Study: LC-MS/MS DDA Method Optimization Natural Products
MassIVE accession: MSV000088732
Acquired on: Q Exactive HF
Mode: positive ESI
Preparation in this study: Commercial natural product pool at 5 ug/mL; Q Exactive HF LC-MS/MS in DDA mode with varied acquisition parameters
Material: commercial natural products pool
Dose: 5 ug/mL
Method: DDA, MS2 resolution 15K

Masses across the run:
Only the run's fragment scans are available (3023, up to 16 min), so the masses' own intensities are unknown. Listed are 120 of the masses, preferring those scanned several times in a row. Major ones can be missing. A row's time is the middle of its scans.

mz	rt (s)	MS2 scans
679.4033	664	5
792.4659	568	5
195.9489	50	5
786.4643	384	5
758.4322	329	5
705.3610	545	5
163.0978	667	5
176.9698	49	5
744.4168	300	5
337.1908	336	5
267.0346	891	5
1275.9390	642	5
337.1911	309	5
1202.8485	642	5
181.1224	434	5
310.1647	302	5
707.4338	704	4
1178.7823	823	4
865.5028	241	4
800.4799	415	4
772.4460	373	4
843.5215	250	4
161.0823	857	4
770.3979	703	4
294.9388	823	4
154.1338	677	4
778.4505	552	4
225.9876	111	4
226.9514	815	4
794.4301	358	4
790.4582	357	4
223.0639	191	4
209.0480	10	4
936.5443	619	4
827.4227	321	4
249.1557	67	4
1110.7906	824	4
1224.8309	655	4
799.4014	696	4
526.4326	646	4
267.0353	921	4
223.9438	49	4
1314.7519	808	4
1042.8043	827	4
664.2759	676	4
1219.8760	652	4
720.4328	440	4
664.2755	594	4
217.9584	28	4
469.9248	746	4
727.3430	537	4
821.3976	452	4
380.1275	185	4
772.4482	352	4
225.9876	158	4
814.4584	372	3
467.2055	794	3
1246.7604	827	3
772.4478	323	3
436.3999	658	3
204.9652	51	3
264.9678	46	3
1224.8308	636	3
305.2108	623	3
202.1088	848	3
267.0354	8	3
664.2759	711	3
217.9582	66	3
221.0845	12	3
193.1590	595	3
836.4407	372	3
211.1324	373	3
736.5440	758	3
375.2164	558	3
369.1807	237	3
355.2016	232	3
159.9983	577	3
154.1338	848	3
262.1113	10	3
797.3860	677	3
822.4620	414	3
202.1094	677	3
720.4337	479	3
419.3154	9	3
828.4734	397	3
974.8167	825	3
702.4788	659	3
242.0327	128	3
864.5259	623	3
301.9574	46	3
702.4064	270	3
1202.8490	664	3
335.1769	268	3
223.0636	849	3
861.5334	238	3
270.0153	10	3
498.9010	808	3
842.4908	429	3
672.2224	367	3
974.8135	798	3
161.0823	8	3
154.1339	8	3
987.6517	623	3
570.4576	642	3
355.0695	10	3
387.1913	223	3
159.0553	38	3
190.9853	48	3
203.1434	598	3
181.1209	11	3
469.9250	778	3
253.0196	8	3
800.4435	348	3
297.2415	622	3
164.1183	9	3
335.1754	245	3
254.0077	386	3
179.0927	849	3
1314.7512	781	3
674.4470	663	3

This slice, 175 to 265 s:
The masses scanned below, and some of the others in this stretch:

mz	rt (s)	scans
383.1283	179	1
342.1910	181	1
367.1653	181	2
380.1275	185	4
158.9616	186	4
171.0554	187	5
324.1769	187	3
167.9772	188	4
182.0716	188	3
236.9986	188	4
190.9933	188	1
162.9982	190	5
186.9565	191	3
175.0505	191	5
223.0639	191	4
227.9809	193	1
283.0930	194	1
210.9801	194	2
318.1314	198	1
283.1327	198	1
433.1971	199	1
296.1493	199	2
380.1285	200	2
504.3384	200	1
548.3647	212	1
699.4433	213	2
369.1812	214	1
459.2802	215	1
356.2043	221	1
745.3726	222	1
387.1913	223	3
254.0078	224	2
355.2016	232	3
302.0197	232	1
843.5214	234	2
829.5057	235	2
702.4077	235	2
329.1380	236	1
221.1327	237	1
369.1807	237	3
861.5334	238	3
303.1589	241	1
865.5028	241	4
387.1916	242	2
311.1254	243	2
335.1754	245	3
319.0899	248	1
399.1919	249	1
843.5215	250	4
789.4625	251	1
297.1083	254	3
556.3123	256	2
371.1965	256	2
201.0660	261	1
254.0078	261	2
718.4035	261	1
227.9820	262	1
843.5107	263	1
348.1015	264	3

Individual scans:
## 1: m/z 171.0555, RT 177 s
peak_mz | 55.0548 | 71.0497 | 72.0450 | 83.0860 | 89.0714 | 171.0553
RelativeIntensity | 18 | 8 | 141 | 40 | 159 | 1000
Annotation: Low-mass fragments fit 89.0714 C3H9N2O+, 83.0860 C6H11+, 55.0548 C4H7+. No confident formula. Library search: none.

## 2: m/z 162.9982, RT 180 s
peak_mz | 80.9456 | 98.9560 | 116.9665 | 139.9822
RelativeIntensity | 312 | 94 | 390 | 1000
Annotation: Reads as inorganic or metal-containing ion.

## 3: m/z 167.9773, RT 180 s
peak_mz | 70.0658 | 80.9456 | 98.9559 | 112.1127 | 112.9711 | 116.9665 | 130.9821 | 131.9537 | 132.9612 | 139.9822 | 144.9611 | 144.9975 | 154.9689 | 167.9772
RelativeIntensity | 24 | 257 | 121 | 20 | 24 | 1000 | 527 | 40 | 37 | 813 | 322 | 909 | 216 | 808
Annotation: Reads as inorganic or metal-containing ion.

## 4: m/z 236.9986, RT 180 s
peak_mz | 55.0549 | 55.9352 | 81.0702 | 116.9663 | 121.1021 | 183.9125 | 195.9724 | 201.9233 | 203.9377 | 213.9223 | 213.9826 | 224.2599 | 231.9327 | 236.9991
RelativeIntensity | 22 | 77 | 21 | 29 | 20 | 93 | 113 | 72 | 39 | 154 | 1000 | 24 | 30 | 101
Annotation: Reads as inorganic or metal-containing ion.

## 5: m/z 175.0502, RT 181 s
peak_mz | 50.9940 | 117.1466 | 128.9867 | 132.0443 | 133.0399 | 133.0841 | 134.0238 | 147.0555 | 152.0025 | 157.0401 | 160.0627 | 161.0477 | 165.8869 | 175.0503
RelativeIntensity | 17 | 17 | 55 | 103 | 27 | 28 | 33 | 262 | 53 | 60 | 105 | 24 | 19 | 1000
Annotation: Precursor loses H2O to 157.0401, CO to 147.0555, C2H2O to 133.0399, HNCO to 132.0443. Fragments: 157.0401 C9H5N2O+, 147.0555 C8H7N2O+, 134.0238 C7H4NO2+, 132.0443 C8H6NO+. Likely Toluene diisocyanate, Cc1ccc(N=C=O)cc1N=C=O (C9H6N2O2, [M+H]+).
Ranked candidates for C9H6N2O2 [M+H]+:
0.72 Toluene diisocyanate, Cc1ccc(N=C=O)cc1N=C=O
0.11 toluene 2,6-diisocyanate, Cc1c(N=C=O)cccc1N=C=O
0.17 other

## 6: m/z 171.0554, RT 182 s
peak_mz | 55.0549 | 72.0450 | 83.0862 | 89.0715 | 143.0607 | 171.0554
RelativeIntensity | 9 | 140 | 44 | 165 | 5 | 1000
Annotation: Low-mass fragments fit 89.0715 C3H9N2O+, 55.0549 C4H7+. No confident formula. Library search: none.

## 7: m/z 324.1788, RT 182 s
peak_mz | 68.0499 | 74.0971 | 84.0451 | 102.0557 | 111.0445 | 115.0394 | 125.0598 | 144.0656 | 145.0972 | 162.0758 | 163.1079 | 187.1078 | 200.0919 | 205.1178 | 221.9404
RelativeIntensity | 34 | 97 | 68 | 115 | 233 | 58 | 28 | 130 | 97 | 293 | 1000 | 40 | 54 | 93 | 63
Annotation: Low-mass fragments fit 163.1079 C6H15N2O3+, 145.0972 C6H13N2O2+, 144.0656 C6H10NO3+, 111.0445 C6H7O2+, 102.0557 C4H8NO2+. No confident formula. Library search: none.

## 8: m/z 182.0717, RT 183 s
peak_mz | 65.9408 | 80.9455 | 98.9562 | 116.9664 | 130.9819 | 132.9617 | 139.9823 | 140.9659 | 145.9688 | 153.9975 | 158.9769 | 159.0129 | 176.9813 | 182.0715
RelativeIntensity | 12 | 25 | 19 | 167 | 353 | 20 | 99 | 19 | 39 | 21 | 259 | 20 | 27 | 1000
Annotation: Reads as inorganic or metal-containing ion.

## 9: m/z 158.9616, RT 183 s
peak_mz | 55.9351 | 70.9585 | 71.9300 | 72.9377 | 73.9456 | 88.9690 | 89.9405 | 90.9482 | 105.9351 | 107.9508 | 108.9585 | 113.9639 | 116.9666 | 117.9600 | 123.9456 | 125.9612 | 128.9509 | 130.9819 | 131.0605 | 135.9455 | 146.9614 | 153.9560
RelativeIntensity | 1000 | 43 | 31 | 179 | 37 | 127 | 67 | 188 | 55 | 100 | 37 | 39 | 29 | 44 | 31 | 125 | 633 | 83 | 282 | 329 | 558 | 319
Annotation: Reads as salt cluster ion.

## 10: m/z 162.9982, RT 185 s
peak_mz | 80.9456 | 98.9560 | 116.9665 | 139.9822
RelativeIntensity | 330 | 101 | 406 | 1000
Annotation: Reads as inorganic or metal-containing ion.

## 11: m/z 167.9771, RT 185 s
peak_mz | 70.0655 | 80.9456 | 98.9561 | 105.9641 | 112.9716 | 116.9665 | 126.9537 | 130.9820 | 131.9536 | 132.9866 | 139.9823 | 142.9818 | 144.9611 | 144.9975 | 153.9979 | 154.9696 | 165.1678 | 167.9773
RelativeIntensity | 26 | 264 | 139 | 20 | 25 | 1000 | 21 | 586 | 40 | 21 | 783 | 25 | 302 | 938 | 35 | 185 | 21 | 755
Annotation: Reads as inorganic or metal-containing ion.

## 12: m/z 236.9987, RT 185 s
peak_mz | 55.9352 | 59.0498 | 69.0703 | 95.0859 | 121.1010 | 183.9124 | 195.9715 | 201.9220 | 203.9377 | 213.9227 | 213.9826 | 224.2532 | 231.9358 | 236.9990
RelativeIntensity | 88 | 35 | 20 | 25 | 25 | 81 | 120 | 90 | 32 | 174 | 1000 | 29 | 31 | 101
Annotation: Reads as inorganic or metal-containing ion.

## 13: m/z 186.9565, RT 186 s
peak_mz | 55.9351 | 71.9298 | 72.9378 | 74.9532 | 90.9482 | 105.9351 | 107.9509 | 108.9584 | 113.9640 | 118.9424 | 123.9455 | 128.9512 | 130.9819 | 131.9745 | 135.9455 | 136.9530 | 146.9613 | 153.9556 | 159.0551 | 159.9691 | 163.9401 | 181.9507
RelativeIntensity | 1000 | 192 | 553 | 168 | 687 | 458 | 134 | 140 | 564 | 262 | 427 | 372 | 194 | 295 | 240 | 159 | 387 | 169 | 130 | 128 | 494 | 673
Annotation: Reads as inorganic or metal-containing ion.

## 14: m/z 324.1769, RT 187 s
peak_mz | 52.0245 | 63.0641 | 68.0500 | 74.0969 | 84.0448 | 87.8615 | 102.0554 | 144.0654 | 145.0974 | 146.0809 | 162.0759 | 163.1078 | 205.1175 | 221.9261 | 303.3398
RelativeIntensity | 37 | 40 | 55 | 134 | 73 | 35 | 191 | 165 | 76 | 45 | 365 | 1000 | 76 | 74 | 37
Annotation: C12H26N3O7+; most likely C12H25N3O7 as [M+H]+. No structure assigned. Class: Organooxygen compounds.
Ranked candidates for C12H25N3O7 [M+H]+:
0.27 4-O-(6-Amino-6-deoxy-glucopyranosyl)-2-deoxy-streptamine, NCC1OC(OC2C(N)CC(N)C(O)C2O)C(O)C(O)C1O
0.21 Paromamine, NC1CC(N)C(OC2OC(CO)C(O)C(O)C2N)C(O)C1O
0.10 Tobramycin, fragment AB or degraded, NC1CC(N)C(OC2OC(CO)C(O)C(N)C2O)C(O)C1O
0.42 other

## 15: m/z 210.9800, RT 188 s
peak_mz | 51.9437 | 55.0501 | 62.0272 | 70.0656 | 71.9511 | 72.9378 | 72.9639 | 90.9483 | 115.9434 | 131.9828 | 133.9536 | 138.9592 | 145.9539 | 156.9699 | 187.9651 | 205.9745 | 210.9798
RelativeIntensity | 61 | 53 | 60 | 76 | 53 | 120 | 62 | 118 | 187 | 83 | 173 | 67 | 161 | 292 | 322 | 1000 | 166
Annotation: Reads as inorganic or metal-containing ion.

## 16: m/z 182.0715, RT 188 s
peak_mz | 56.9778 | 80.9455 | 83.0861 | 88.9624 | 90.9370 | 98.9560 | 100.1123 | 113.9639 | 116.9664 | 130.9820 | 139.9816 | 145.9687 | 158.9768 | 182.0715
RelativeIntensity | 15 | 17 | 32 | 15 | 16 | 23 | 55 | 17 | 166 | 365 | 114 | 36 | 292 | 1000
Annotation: Reads as inorganic or metal-containing ion.

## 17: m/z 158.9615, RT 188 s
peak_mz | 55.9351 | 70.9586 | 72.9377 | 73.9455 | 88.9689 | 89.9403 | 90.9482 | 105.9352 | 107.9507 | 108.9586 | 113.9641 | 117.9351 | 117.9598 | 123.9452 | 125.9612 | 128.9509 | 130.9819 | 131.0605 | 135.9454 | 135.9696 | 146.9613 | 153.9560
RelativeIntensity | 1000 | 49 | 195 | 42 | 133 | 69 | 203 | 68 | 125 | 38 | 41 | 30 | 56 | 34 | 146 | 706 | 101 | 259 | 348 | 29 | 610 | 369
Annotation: Reads as salt cluster ion.

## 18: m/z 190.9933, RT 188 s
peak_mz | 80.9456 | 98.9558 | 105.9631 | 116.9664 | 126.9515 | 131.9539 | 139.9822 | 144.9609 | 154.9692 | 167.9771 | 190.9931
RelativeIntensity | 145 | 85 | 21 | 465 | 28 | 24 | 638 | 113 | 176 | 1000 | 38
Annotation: Reads as inorganic or metal-containing ion.

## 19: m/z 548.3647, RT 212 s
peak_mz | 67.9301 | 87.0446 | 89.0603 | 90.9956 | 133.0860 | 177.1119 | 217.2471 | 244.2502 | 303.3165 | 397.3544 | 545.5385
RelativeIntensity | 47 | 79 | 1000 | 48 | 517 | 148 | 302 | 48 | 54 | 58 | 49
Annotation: Fragments: 177.1119 C8H17O4+, 133.0860 C6H13O3+, 89.0603 C4H9O2+, 87.0446 C4H7O2+. C24H54NO12+; most likely C24H50O12 as [M+NH4]+. No structure assigned.
Ranked candidates for C24H50O12 [M+NH4]+:
0.13 CCOCCOCCOCCOCCOCCOCCOCCOCCOCCOCCOCCO (in silico)
0.87 other

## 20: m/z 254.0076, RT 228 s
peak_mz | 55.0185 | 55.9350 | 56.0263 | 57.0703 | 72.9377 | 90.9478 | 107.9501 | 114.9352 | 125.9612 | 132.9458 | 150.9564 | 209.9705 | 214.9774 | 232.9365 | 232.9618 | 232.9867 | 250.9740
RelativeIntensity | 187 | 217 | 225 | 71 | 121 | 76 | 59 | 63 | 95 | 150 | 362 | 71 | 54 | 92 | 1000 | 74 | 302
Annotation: Reads as inorganic or metal-containing ion.

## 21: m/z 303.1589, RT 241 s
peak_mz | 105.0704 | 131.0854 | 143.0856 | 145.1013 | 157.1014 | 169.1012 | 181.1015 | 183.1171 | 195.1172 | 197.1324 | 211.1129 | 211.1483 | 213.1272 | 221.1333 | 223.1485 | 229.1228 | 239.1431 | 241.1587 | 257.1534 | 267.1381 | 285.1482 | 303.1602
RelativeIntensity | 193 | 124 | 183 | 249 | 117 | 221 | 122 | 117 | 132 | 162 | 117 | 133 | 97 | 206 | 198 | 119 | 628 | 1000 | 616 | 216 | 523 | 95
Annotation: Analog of 11a-Hydroxy-4,4,9-trimethyl-9-vinyl-1,2,3,4,9,10,11,11a-octahydrodibenzo[c,e]oxepine-5,7-dione (C=CC1(C)C=C2C(=O)OC(=O)C3=C(CCCC3(C)C)C2(O)CC1); mass difference -14.0157, -CH2. (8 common, 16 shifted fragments) Ion C18H23O4+, neutral C18H22O4. The scaffold is a hypothesis.

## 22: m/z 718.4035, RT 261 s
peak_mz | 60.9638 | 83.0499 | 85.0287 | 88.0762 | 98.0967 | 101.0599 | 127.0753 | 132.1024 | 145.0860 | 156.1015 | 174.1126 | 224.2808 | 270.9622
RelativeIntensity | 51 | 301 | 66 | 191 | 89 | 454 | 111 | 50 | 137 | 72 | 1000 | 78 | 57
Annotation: Peaks explained: 174.1126 C8H16NO3+, 101.0599 C5H9O2+, 83.0499 C5H7O+. [M+H]+ of C35H59NO14; a weak lead is COC1C(O)CC(=O)OC(C)C(O)C=CC=CC(O)C(C)CC(CC=O)C1OC1OC(C)C(OC2CC(C)(O)C(O)C(C)O2)C(N(C)C)C1O or something close to it. Class: Organooxygen compounds.
Ranked candidates for C35H59NO14 [M+H]+:
0.35 COC1C(O)CC(=O)OC(C)C(O)C=CC=CC(O)C(C)CC(CC=O)C1OC1OC(C)C(OC2CC(C)(O)C(O)C(C)O2)C(N(C)C)C1O
0.65 other

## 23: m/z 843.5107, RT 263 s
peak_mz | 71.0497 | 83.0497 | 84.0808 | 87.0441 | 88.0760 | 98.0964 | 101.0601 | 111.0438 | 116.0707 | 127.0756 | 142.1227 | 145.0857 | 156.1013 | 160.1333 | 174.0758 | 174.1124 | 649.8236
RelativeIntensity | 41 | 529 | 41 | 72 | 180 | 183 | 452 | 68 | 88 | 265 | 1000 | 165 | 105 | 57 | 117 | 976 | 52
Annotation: Low-mass fragments fit 142.1227 C8H16NO+, 127.0756 C7H11O2+, 101.0601 C5H9O2+, 98.0964 C6H12N+, 83.0497 C5H7O+. No confident formula. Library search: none.

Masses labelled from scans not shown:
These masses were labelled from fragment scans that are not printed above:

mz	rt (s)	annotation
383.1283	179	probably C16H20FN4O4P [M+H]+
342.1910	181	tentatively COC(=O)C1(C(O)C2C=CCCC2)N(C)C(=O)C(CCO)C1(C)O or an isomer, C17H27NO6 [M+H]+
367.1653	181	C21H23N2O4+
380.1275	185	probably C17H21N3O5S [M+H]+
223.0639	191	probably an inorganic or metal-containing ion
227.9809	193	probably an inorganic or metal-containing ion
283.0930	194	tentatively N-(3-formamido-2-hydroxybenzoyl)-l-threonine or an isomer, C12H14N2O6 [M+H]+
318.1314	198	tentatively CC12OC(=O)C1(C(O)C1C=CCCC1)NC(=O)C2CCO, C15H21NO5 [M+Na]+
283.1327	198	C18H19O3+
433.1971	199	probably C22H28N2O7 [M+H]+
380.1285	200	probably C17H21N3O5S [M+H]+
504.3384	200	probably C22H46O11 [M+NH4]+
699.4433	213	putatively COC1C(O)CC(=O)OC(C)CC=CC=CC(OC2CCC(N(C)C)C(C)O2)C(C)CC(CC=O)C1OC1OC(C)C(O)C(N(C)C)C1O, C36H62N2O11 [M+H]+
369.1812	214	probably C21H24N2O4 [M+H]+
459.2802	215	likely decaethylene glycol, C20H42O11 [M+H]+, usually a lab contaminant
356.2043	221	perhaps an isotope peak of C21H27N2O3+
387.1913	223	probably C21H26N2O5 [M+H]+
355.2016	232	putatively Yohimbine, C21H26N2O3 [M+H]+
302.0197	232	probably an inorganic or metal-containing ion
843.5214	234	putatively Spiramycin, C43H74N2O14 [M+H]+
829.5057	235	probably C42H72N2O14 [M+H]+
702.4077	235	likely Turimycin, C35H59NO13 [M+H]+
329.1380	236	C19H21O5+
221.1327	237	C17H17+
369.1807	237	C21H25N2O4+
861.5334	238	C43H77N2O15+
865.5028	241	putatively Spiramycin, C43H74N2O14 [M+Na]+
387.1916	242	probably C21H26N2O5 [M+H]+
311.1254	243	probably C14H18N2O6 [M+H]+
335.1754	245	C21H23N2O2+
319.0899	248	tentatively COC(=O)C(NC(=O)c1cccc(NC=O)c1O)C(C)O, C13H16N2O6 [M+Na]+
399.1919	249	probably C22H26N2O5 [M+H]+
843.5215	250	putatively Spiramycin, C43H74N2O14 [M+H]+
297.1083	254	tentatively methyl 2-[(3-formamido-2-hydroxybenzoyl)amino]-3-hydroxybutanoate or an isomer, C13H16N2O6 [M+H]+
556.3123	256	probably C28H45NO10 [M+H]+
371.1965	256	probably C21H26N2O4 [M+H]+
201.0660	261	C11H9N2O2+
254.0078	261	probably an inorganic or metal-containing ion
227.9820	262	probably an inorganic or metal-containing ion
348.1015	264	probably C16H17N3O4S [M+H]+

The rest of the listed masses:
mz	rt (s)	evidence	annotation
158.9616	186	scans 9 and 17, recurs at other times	probably a salt cluster ion (perhaps background, or a peak's tail)
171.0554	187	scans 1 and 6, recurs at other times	not assigned (perhaps background, or a peak's tail)
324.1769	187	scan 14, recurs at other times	probably C12H25N3O7 [M+H]+ (perhaps background, or a peak's tail)
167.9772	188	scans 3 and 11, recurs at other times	probably an inorganic or metal-containing ion (perhaps background, or a peak's tail)
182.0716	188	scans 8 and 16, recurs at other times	probably an inorganic or metal-containing ion (perhaps background, or a peak's tail)
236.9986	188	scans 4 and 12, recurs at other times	probably an inorganic or metal-containing ion (perhaps background, or a peak's tail)
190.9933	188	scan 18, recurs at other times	probably an inorganic or metal-containing ion (perhaps background, or a peak's tail)
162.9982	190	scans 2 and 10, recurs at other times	probably an inorganic or metal-containing ion (perhaps background, or a peak's tail)
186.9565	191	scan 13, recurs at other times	probably an inorganic or metal-containing ion (perhaps background, or a peak's tail)
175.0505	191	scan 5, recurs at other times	likely Toluene diisocyanate, C9H6N2O2 [M+H]+, usually a lab contaminant (perhaps background, or a peak's tail)
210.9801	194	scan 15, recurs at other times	probably an inorganic or metal-containing ion (perhaps background, or a peak's tail)
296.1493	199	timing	probably [M+H]+ of the molecule that gives 318.1314 (tentatively CC12OC(=O)C1(C(O)C1C=CCCC1)NC(=O)C2CCO)
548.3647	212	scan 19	probably C24H50O12 [M+NH4]+
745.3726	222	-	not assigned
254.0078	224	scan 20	probably an inorganic or metal-containing ion
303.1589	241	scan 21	C18H23O4+
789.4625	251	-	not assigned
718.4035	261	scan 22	tentatively COC1C(O)CC(=O)OC(C)C(O)C=CC=CC(O)C(C)CC(CC=O)C1OC1OC(C)C(OC2CC(C)(O)C(O)C(C)O2)C(N(C)C)C1O or an isomer, C35H59NO14 [M+H]+
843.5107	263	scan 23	not assigned

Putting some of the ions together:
- At 198 s, 2 masses probably come from one molecule, tentatively CC12OC(=O)C1(C(O)C1C=CCCC1)NC(=O)C2CCO (C15H21NO5): 318.1314 [M+Na]+ and 296.1493 [M+H]+.